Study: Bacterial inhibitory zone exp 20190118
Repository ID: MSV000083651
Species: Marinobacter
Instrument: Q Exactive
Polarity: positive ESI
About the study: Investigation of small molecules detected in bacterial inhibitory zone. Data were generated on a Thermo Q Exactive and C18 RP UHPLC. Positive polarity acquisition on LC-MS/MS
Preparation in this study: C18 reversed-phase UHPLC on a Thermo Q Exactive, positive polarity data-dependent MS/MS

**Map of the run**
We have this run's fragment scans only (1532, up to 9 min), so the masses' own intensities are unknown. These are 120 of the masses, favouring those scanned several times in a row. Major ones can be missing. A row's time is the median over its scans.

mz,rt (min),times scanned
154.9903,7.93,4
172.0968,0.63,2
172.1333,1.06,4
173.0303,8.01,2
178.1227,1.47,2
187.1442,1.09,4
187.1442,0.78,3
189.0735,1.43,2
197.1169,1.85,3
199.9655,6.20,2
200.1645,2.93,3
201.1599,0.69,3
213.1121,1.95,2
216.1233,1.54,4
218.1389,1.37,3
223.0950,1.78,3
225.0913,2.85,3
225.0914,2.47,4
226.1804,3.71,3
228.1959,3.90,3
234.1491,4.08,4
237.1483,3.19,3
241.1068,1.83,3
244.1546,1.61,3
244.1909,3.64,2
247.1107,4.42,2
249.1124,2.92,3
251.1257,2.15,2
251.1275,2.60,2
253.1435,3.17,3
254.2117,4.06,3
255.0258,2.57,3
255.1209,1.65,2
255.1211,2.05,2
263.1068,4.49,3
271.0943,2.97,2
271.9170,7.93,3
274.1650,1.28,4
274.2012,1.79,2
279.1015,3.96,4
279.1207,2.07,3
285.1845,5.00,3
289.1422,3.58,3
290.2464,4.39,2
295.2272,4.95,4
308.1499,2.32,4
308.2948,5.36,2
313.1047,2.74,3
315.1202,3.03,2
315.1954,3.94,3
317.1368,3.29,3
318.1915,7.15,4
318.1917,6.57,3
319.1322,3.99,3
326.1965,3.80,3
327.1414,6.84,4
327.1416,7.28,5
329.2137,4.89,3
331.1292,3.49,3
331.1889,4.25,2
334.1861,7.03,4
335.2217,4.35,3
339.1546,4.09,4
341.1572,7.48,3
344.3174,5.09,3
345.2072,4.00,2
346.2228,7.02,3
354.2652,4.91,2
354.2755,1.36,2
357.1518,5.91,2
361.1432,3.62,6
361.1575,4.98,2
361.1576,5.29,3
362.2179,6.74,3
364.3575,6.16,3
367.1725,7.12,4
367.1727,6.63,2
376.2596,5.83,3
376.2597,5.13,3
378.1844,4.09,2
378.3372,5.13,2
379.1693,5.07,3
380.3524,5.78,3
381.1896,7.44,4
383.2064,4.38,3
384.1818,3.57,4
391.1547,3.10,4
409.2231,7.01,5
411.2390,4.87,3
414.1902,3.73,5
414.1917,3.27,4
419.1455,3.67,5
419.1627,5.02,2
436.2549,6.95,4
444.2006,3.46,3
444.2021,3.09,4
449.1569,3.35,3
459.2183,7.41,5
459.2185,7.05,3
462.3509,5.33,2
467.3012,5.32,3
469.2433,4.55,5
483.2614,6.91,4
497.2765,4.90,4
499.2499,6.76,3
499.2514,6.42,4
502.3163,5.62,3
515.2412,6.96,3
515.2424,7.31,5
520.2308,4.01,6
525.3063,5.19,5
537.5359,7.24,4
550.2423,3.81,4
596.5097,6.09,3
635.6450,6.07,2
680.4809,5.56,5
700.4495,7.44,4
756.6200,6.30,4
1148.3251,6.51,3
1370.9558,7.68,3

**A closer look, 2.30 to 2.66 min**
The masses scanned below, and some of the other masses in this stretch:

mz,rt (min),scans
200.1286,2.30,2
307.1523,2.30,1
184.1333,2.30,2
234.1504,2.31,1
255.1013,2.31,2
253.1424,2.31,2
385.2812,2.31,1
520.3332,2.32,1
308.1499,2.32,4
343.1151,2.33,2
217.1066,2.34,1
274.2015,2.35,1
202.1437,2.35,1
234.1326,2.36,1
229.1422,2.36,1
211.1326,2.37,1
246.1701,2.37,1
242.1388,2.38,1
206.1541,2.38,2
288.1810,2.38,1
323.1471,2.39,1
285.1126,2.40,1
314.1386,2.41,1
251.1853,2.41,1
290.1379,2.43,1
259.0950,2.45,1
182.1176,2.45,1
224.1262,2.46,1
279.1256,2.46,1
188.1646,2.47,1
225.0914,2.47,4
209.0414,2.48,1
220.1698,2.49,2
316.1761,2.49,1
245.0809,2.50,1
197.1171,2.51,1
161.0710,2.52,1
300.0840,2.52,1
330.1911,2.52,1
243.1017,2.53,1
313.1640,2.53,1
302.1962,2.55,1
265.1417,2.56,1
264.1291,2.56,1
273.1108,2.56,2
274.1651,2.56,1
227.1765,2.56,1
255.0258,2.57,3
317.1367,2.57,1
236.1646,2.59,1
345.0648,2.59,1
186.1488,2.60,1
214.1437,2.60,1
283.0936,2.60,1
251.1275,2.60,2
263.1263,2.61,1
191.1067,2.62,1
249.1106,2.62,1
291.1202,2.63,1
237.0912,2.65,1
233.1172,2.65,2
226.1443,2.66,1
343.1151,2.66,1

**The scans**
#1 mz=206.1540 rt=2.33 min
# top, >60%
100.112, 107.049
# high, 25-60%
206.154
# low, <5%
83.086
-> C13H20NO+; most likely C13H19NO as [M+H]+. No structure assigned. Likely class: Phenols.
Peaks:
206.154 C13H20NO+ (precursor)
107.049 C7H7O+ (C6H13N lost)
100.112 C6H14N+ (C7H6O lost)
Chance of each structure for C13H19NO [M+H]+:
2-[(cyclohexylamino)methyl]phenol, Oc1ccccc1CNC1CCCCC1 (0.46)
other (0.54)

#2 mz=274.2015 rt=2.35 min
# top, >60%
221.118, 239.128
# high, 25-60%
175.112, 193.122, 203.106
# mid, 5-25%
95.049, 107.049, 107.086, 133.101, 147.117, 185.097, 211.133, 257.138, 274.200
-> Best ion formula, uncertain: C14H28NO4+.
Peaks:
274.200 C14H28NO4+ (precursor)
211.133 C12H19O3+
193.122 C12H17O2+
175.112 C12H15O+
147.117 C11H15+
133.101 C10H13+
107.086 C8H11+
107.049 C7H7O+
95.049 C6H7O+

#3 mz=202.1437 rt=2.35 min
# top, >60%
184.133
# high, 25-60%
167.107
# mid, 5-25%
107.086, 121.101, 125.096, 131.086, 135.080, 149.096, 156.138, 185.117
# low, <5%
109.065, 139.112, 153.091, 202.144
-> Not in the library, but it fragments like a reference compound (NCC1(CC(=O)O)CC2CCC2C1) offset by +18.0106 = +H2O. Ion formula C10H20NO3+. The link is tentative.
Peaks:
202.144 C10H20NO3+ (precursor)
185.117 C10H17O3+ (NH3 lost)
184.133 C10H18NO2+ (H2O lost)
167.107 C10H15O2+ (H2O + NH3 lost)
149.096 C10H13O+ (2 H2O + NH3 lost)
139.112 C9H15O+ (CH5NO2 lost)
131.086 C10H11+
125.096 C8H13O+ (C2H7NO2 lost)
121.101 C9H13+
109.065 C7H9O+
107.086 C8H11+

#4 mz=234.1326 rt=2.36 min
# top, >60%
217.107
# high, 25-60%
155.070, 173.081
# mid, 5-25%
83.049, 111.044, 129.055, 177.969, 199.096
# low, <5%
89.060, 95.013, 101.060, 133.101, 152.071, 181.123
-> Composition C10H20NO5+; not identified further.
Peaks:
217.107 C10H17O5+ (NH3 lost)
199.096 C10H15O4+ (H2O + NH3 lost)
173.081 C8H13O4+ (C2H7NO lost)
155.070 C8H11O3+
129.055 C6H9O3+ (C4H11NO2 lost)
111.044 C6H7O2+
83.049 C5H7O+ (C5H13NO4 lost)

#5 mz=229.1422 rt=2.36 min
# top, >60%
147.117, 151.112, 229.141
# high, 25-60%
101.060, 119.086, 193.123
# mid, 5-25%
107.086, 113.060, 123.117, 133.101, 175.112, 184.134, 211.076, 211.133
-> C12H21O4+; most likely C12H20O4 as [M+H]+. No structure assigned.
Peaks:
229.141 C12H21O4+ (precursor)
211.133 C12H19O3+ (H2O lost)
193.123 C12H17O2+ (2 H2O lost)
175.112 C12H15O+ (3 H2O lost)
151.112 C10H15O+ (C2H6O3 lost)
147.117 C11H15+
133.101 C10H13+
123.117 C9H15+ (C3H6O4 lost)
119.086 C9H11+
113.060 C6H9O2+ (C6H12O2 lost)
107.086 C8H11+ (C4H10O4 lost)
101.060 C5H9O2+ (C7H12O2 lost)

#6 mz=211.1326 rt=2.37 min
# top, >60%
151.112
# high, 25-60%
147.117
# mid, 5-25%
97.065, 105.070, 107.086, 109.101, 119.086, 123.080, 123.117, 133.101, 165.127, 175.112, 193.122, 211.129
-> Comes out with scan 5, and the two masses fit one molecule, C12H20O4, as [M+H]+ there and [M+H-H2O]+ here. The ion is then C12H19O3+.
Peaks:
193.122 C12H17O2+ (H2O lost)
175.112 C12H15O+ (2 H2O lost)
165.127 C11H17O+ (CH2O2 lost)
151.112 C10H15O+ (C2H4O2 lost)
147.117 C11H15+ (CH2O2 + H2O lost)
133.101 C10H13+ (C2H6O3 lost)
123.117 C9H15+ (C3H4O3 lost)
123.080 C8H11O+ (C4H8O2 lost)
119.086 C9H11+ (C3H8O3 lost)
109.101 C8H13+ (C4H6O3 lost)
107.086 C8H11+ (C4H8O3 lost)
105.070 C8H9+ (C4H10O3 lost)
97.065 C6H9O+ (C6H10O2 lost)

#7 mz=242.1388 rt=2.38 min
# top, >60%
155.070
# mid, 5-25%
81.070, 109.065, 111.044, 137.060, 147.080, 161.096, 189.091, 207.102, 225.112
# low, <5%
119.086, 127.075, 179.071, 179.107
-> Composition C12H20NO4+; not identified further.
Peaks:
225.112 C12H17O4+ (NH3 lost)
207.102 C12H15O3+ (H2O + NH3 lost)
189.091 C12H13O2+ (2 H2O + NH3 lost)
179.107 C11H15O2+ (CH5NO2 lost)
161.096 C11H13O+
155.070 C8H11O3+ (C4H9NO lost)
147.080 C10H11O+
137.060 C8H9O2+ (C4H11NO2 lost)
127.075 C7H11O2+ (C5H9NO2 lost)
111.044 C6H7O2+ (C6H13NO2 lost)
109.065 C7H9O+ (C5H11NO3 lost)
81.070 C6H9+ (C6H11NO4 lost)

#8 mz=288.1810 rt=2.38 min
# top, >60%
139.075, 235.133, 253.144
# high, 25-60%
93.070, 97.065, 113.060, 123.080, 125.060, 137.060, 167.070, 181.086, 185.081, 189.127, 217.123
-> C14H26NO5+; most likely C14H22O5 as [M+NH4]+. No structure assigned.
Peaks:
253.144 C14H21O4+ (H2O + NH3 lost)
235.133 C14H19O3+ (2 H2O + NH3 lost)
217.123 C14H17O2+
189.127 C13H17O+
185.081 C9H13O4+ (C5H13NO lost)
139.075 C8H11O2+ (C6H15NO3 lost)
137.060 C8H9O2+
125.060 C7H9O2+ (C7H17NO3 lost)
123.080 C8H11O+ (C6H15NO4 lost)
113.060 C6H9O2+ (C8H17NO3 lost)
97.065 C6H9O+ (C8H17NO4 lost)
93.070 C7H9+ (C7H17NO5 lost)

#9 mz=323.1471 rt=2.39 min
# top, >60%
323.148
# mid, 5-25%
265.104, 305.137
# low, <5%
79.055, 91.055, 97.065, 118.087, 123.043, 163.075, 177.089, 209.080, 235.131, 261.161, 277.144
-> C15H24NaO6+; most likely C15H24O6 as [M+Na]+. No structure assigned. This scan alone may not settle the call.
Peaks:
323.148 C15H24NaO6+ (precursor)
305.137 C15H22NaO5+ (H2O lost)
277.144 C14H22NaO4+ (CH2O2 lost)
265.104 C12H18NaO5+ (C3H6O lost)
177.089 C9H14NaO2+ (C6H10O4 lost)
163.075 C10H11O2+
123.043 C5H8NaO2+
97.065 C6H9O+
91.055 C7H7+
79.055 C6H7+

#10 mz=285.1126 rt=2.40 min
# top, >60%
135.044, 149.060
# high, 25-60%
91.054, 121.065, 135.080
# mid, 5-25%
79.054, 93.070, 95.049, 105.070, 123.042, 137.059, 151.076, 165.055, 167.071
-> C17H17O4+; most likely C17H16O4 as [M+H]+. No structure assigned.
Peaks:
167.071 C9H11O3+ (C8H6O lost)
165.055 C9H9O3+ (C8H8O lost)
151.076 C9H11O2+ (C8H6O2 lost)
149.060 C9H9O2+ (C8H8O2 lost)
137.059 C8H9O2+ (C9H8O2 lost)
135.080 C9H11O+ (C8H6O3 lost)
135.044 C8H7O2+ (C9H10O2 lost)
121.065 C8H9O+ (C9H8O3 lost)
105.070 C8H9+ (C9H8O4 lost)
95.049 C6H7O+ (C11H10O3 lost)
93.070 C7H9+ (C10H8O4 lost)
91.054 C7H7+ (C10H10O4 lost)
79.054 C6H7+
Chance of each structure for C17H16O4 [M+H]+:
3,9-Dimethoxypterocarpan, COc1ccc2c(c1)OC1c3ccc(OC)cc3OCC21 (0.16)
1,3-bis(4-methoxyphenyl)propane-1,2-dione, COc1ccc(CC(=O)C(=O)c2ccc(OC)cc2)cc1 (0.04)
other (0.80)

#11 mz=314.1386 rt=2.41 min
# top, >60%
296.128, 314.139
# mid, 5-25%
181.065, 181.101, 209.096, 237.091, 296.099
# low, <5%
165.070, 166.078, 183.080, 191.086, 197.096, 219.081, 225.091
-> C18H20NO4+; most likely C18H19NO4 as [M+H]+. No structure assigned.
Peaks:
314.139 C18H20NO4+ (precursor)
296.128 C18H18NO3+ (H2O lost)
237.091 C16H13O2+ (C2H7NO2 lost)
225.091 C15H13O2+ (C3H7NO2 lost)
209.096 C15H13O+ (C3H7NO3 lost)
181.101 C14H13+ (C4H7NO4 lost)
181.065 C13H9O+ (C5H11NO3 lost)
Chance of each structure for C18H19NO4 [M+H]+:
CN1CCC23c4c5ccc(CO)c4OC2C(=O)C=CC3(O)C1C5 (0.13)
C=C1CCC2(O)C3Cc4ccc(O)c5c4C2(CCN3C=O)C1O5 (0.04)
CN1CCC23c4c5ccc(O)c4OC2(C)C(=O)C=CC3(O)C1C5 (0.03)
other (0.80)

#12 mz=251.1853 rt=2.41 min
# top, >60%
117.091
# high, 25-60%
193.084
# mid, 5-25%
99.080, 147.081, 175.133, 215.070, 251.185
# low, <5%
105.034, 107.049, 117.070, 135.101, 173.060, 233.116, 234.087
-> C12H27O5+; most likely C12H26O5 as [M+H]+. No structure assigned. Likely class: Organooxygen compounds.
Peaks:
251.185 C12H27O5+ (precursor)
175.133 C9H19O3+ (C3H8O2 lost)
135.101 C6H15O3+ (C6H12O2 lost)
117.091 C6H13O2+ (C6H14O3 lost)
107.049 C7H7O+
99.080 C6H11O+
Chance of each structure for C12H26O5 [M+H]+:
Tetrapropylene glycol, CC(O)COC(C)COC(C)COC(C)CO (0.16)
3-[3-[3-(3-hydroxypropoxy)propoxy]propoxy]propan-1-ol, OCCCOCCCOCCCOCCCO (0.07)
CC(O)COC(C)COCC(C)OCC(C)O (0.06)
CC(O)COCC(C)OC(C)COCC(C)O (0.04)
other (0.67)

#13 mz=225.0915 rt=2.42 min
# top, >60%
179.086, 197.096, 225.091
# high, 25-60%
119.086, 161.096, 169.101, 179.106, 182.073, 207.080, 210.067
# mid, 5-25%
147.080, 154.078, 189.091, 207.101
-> Composition C15H13O2+; not identified further.
Peaks:
225.091 C15H13O2+ (precursor)
207.080 C15H11O+ (H2O lost)
197.096 C14H13O+ (CO lost)
179.086 C14H11+ (CH2O2 lost)
169.101 C13H13+ (C2O2 lost)

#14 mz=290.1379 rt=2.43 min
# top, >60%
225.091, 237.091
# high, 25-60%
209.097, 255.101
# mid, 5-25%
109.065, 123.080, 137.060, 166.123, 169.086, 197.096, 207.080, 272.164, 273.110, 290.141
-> Likely calcium adduct ion: CaC10H27O5Na+.

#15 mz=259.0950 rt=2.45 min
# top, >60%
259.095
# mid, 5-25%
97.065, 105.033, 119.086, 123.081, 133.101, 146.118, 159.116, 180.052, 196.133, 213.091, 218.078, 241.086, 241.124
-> Mass differences fit H2O to 241.086, CH2O2 to 213.091. Fragments with one fitting formula: 133.101 C10H13+, 119.086 C9H11+.

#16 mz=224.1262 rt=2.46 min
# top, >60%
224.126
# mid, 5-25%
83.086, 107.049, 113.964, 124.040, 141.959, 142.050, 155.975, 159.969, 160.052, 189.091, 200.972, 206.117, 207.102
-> Best ion formula, uncertain: C10H19NNaO3+. This ion alone may not settle the call.

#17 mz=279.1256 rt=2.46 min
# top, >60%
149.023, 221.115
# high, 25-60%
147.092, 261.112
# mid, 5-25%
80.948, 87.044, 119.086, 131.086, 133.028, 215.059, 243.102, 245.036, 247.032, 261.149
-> Fragments with one fitting formula: 131.086 C10H11+, 119.086 C9H11+, 87.044 C4H7O2+.

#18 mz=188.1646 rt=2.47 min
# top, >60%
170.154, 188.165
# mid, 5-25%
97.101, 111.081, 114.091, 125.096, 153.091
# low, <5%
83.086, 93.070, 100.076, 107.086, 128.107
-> C10H22NO2+; most likely C10H21NO2 as [M+H]+. No structure assigned.
Peaks:
188.165 C10H22NO2+ (precursor)
170.154 C10H20NO+ (H2O lost)
125.096 C8H13O+
114.091 C6H12NO+ (C4H10O lost)
111.081 C7H11O+
97.101 C7H13+ (C3H9NO2 lost)
83.086 C6H11+ (C4H11NO2 lost)

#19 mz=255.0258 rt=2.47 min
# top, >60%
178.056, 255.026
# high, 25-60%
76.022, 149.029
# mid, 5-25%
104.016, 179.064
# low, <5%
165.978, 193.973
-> Best ion formula, uncertain: C10H11N2O2S2+.
Peaks:
255.026 C10H11N2O2S2+ (precursor)
179.064 C9H11N2S+ (CO2S lost)
104.016 C3H6NOS+ (C7H5NOS lost)
76.022 C2H6NS+ (C8H5NO2S lost)

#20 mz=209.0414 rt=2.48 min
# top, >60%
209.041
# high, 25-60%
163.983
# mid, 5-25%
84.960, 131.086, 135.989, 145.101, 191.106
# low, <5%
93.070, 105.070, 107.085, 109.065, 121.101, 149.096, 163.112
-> Mass differences fit C2H7N to 163.983.

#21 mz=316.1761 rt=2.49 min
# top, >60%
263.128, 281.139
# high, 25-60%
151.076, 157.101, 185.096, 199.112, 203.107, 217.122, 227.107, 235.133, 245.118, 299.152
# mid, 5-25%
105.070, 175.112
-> C15H26NO6+; most likely C15H22O6 as [M+NH4]+. No structure assigned.
Peaks:
281.139 C15H21O5+ (H2O + NH3 lost)
263.128 C15H19O4+ (2 H2O + NH3 lost)
245.118 C15H17O3+
235.133 C14H19O3+
227.107 C15H15O2+
217.122 C14H17O2+
203.107 C13H15O2+
199.112 C14H15O+
185.096 C13H13O+
175.112 C12H15O+
157.101 C12H13+
151.076 C9H11O2+ (C6H15NO4 lost)
105.070 C8H9+

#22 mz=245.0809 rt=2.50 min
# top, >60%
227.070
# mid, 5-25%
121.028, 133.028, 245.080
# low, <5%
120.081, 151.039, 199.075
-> C14H13O4+; most likely C14H12O4 as [M+H]+. No structure assigned. Likely class: Benzene and substituted derivatives.
Peaks:
245.080 C14H13O4+ (precursor)
227.070 C14H11O3+ (H2O lost)
151.039 C8H7O3+ (C6H6O lost)
133.028 C8H5O2+ (C6H8O2 lost)
121.028 C7H5O2+ (C7H8O2 lost)

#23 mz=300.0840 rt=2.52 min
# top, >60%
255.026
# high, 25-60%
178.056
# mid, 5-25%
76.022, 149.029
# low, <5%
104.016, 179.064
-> C12H18N3O2S2+; most likely C12H17N3O2S2 as [M+H]+. No structure assigned.
Peaks:
255.026 C10H11N2O2S2+ (C2H7N lost)
76.022 C2H6NS+

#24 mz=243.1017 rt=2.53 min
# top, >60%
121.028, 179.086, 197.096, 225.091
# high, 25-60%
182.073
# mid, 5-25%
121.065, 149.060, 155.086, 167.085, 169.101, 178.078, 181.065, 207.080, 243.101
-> Level 3: related to the [M+H]+ ion of 3,2'-Dihydroxychalcone, O=C(C=Cc1cccc(O)c1)c1ccccc1O, with +H2 (+2.0157 Da). Formula C15H14O3, [M+H]+. The link is tentative.
Peaks:
243.101 C15H15O3+ (precursor)
225.091 C15H13O2+ (H2O lost)
207.080 C15H11O+ (2 H2O lost)
197.096 C14H13O+ (CH2O2 lost)
181.065 C13H9O+ (C2H6O2 lost)
179.086 C14H11+ (CH2O2 + H2O lost)
169.101 C13H13+ (C2H2O3 lost)
167.085 C13H11+ (C2H4O3 lost)
155.086 C12H11+ (C3H4O3 lost)
149.060 C9H9O2+ (C6H6O lost)
121.065 C8H9O+ (C7H6O2 lost)
121.028 C7H5O2+ (C8H10O lost)

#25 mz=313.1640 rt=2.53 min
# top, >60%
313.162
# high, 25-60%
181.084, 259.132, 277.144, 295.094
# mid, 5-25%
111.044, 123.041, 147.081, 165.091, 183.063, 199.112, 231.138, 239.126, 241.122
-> C16H25O6+; most likely C16H24O6 as [M+H]+. No structure assigned.
Peaks:
313.162 C16H25O6+ (precursor)
277.144 C16H21O4+ (2 H2O lost)
259.132 C16H19O3+ (3 H2O lost)
241.122 C16H17O2+
239.126 C13H19O4+ (C3H6O2 lost)
231.138 C15H19O2+
199.112 C14H15O+
165.091 C10H13O2+ (C6H12O4 lost)
147.081 C10H11O+ (C6H14O5 lost)
111.044 C6H7O2+

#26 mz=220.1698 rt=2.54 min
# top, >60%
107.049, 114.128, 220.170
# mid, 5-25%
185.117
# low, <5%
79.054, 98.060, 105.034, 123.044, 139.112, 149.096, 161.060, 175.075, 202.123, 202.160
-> [M+H]+ of C14H21NO; best candidate, uncertain: 2-[[cyclohexyl(methyl)amino]methyl]phenol, CN(Cc1ccccc1O)C1CCCCC1. Likely class: Benzene and substituted derivatives.
Peaks:
220.170 C14H22NO+ (precursor)
139.112 C9H15O+ (C5H7N lost)
114.128 C7H16N+ (C7H6O lost)
107.049 C7H7O+ (C7H15N lost)
98.060 C5H8NO+ (C9H14 lost)
Chance of each structure for C14H21NO [M+H]+:
2-[[cyclohexyl(methyl)amino]methyl]phenol, CN(Cc1ccccc1O)C1CCCCC1 (0.58)
other (0.42)

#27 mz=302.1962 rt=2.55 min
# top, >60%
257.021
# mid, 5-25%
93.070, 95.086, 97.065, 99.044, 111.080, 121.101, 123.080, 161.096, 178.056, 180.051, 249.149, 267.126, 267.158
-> Best ion formula, uncertain: C15H28NO5+. Much of the strong signal is not assigned to this ion.

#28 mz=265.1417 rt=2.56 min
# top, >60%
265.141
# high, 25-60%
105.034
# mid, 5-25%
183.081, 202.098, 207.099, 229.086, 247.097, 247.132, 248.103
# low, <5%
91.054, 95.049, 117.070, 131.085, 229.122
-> Mass differences fit H2O to 247.132, 2 H2O to 229.122. Fragments with one fitting formula: 117.070 C9H9+, 91.054 C7H7+. Possible markers: 91.054 (benzyl or tropylium).

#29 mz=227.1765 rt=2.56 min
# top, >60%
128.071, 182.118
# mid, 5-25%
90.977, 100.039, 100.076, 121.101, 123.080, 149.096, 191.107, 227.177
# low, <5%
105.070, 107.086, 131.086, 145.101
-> C12H23N2O2+; most likely C12H22N2O2 as [M+H]+. No structure assigned.
Peaks:
227.177 C12H23N2O2+ (precursor)
182.118 C10H16NO2+ (C2H7N lost)
149.096 C10H13O+
145.101 C11H13+
131.086 C10H11+
128.071 C6H10NO2+ (C6H13N lost)
123.080 C8H11O+ (C4H12N2O lost)
121.101 C9H13+ (C3H10N2O2 lost)
100.076 C5H10NO+ (C7H13NO lost)
100.039 C4H6NO2+ (C8H17N lost)

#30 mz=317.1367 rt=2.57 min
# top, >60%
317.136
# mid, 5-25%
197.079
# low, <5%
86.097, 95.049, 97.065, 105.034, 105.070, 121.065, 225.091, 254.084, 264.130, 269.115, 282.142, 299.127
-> Mass differences fit H2O to 299.127. Fragments with one fitting formula: 86.097 C5H12N+. Formula candidates: C13H21N2O7+ 0.08.

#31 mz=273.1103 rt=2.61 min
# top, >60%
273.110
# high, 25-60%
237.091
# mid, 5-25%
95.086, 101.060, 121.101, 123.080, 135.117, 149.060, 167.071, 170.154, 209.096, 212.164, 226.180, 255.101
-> C14H18NaO4+; most likely C14H18O4 as [M+Na]+. No structure assigned. This scan alone may not settle the call.
Peaks:
273.110 C14H18NaO4+ (precursor)
255.101 C14H16NaO3+ (H2O lost)
209.096 C13H14NaO+ (CH2O2 + H2O lost)
167.071 C9H11O3+ (C5H7NaO lost)
149.060 C9H9O2+ (C5H9NaO2 lost)
135.117 C10H15+ (C4H3NaO4 lost)
123.080 C8H11O+ (C6H7NaO3 lost)
121.101 C9H13+ (C5H5NaO4 lost)
101.060 C5H9O2+ (C9H9NaO2 lost)
95.086 C7H11+ (C7H7NaO4 lost)

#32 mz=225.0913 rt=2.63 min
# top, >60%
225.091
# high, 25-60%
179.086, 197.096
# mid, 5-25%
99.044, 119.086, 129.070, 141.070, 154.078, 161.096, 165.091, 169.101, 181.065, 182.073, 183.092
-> Comes out with scan 24, and the two masses fit one molecule, C15H14O3, as [M+H]+ there and [M+H-H2O]+ here. That would make the ion C15H13O2+.
Peaks:
225.091 C15H13O2+ (precursor)
197.096 C14H13O+ (CO lost)
181.065 C13H9O+ (C2H4O lost)
179.086 C14H11+ (CH2O2 lost)
169.101 C13H13+ (C2O2 lost)
141.070 C11H9+ (C4H4O2 lost)
129.070 C10H9+ (C5H4O2 lost)
99.044 C5H7O2+ (C10H6 lost)

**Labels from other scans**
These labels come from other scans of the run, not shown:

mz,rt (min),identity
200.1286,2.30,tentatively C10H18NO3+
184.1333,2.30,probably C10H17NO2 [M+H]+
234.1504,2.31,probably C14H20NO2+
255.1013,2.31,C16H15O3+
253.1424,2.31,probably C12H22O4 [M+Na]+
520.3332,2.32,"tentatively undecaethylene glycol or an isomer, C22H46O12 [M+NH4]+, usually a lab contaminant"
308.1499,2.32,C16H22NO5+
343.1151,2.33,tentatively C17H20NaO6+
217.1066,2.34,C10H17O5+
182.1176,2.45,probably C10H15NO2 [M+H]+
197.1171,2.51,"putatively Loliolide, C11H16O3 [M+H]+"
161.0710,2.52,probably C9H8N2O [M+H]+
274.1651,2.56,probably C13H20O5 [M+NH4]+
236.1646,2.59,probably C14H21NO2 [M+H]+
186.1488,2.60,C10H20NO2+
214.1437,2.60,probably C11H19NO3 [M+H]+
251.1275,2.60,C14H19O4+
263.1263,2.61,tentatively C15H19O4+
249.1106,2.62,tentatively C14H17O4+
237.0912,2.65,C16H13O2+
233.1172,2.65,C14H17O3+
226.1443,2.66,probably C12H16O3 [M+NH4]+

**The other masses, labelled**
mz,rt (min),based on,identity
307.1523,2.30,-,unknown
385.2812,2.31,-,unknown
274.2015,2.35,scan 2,tentatively C14H28NO4+
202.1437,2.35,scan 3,C10H20NO3+
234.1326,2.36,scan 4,C10H20NO5+
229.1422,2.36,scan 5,probably C12H20O4 [M+H]+
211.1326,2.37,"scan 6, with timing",probably [M+H-H2O]+ of the molecule that gives 229.1422 (C12H20O4)
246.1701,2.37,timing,probably [M+NH4]+ of the molecule that gives 229.1422 (C12H20O4)
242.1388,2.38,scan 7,C12H20NO4+
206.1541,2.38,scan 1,probably C13H19NO [M+H]+
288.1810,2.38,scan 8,probably C14H22O5 [M+NH4]+
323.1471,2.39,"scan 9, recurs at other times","probably C15H24O6 [M+Na]+ (perhaps background, or a peak's tail)"
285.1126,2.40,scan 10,probably C17H16O4 [M+H]+
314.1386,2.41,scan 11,probably C18H19NO4 [M+H]+
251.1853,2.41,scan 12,probably C12H26O5 [M+H]+
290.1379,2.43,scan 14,probably a calcium adduct ion
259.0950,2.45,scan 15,unknown
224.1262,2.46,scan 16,tentatively C10H19NNaO3+
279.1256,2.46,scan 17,unknown
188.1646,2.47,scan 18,probably C10H21NO2 [M+H]+
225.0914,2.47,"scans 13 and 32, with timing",probably [M+H-H2O]+ of the molecule that gives 243.1017 (C15H14O3)
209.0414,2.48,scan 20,unknown
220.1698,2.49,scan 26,"tentatively 2-[[cyclohexyl(methyl)amino]methyl]phenol, C14H21NO [M+H]+"
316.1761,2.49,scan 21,probably C15H22O6 [M+NH4]+
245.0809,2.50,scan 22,probably C14H12O4 [M+H]+
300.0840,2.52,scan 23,probably C12H17N3O2S2 [M+H]+
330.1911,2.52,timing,probably [M+NH4]+ of the molecule that gives 313.1640 (C16H24O6)
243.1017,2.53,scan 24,probably C15H14O3 [M+H]+
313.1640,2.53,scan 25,probably C16H24O6 [M+H]+
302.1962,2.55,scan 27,tentatively C15H28NO5+ (the spectrum may be mixed)
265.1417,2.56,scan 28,unknown
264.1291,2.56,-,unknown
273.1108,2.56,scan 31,probably C14H18O4 [M+Na]+
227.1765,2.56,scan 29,probably C12H22N2O2 [M+H]+
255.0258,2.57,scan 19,tentatively C10H11N2O2S2+
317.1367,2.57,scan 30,unknown
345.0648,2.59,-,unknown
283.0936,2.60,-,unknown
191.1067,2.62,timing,probably [M+H-H2O]+ of the molecule that gives 226.1443 (C12H16O3)
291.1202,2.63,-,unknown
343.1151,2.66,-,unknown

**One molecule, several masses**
- At 2.36 min, 3 masses probably come from one molecule, C12H20O4: 229.1422 [M+H]+, 246.1701 [M+NH4]+ and 211.1326 [M+H-H2O]+.
- At 2.53 min, 2 masses probably come from one molecule, C15H14O3: 243.1017 [M+H]+ and 225.0914 [M+H-H2O]+.
- At 2.53 min, 2 masses probably come from one molecule, C16H24O6: 313.1640 [M+H]+ and 330.1911 [M+NH4]+.
- At 2.66 min, 2 masses probably come from one molecule, C12H16O3: 226.1443 [M+NH4]+ and 191.1067 [M+H-H2O]+.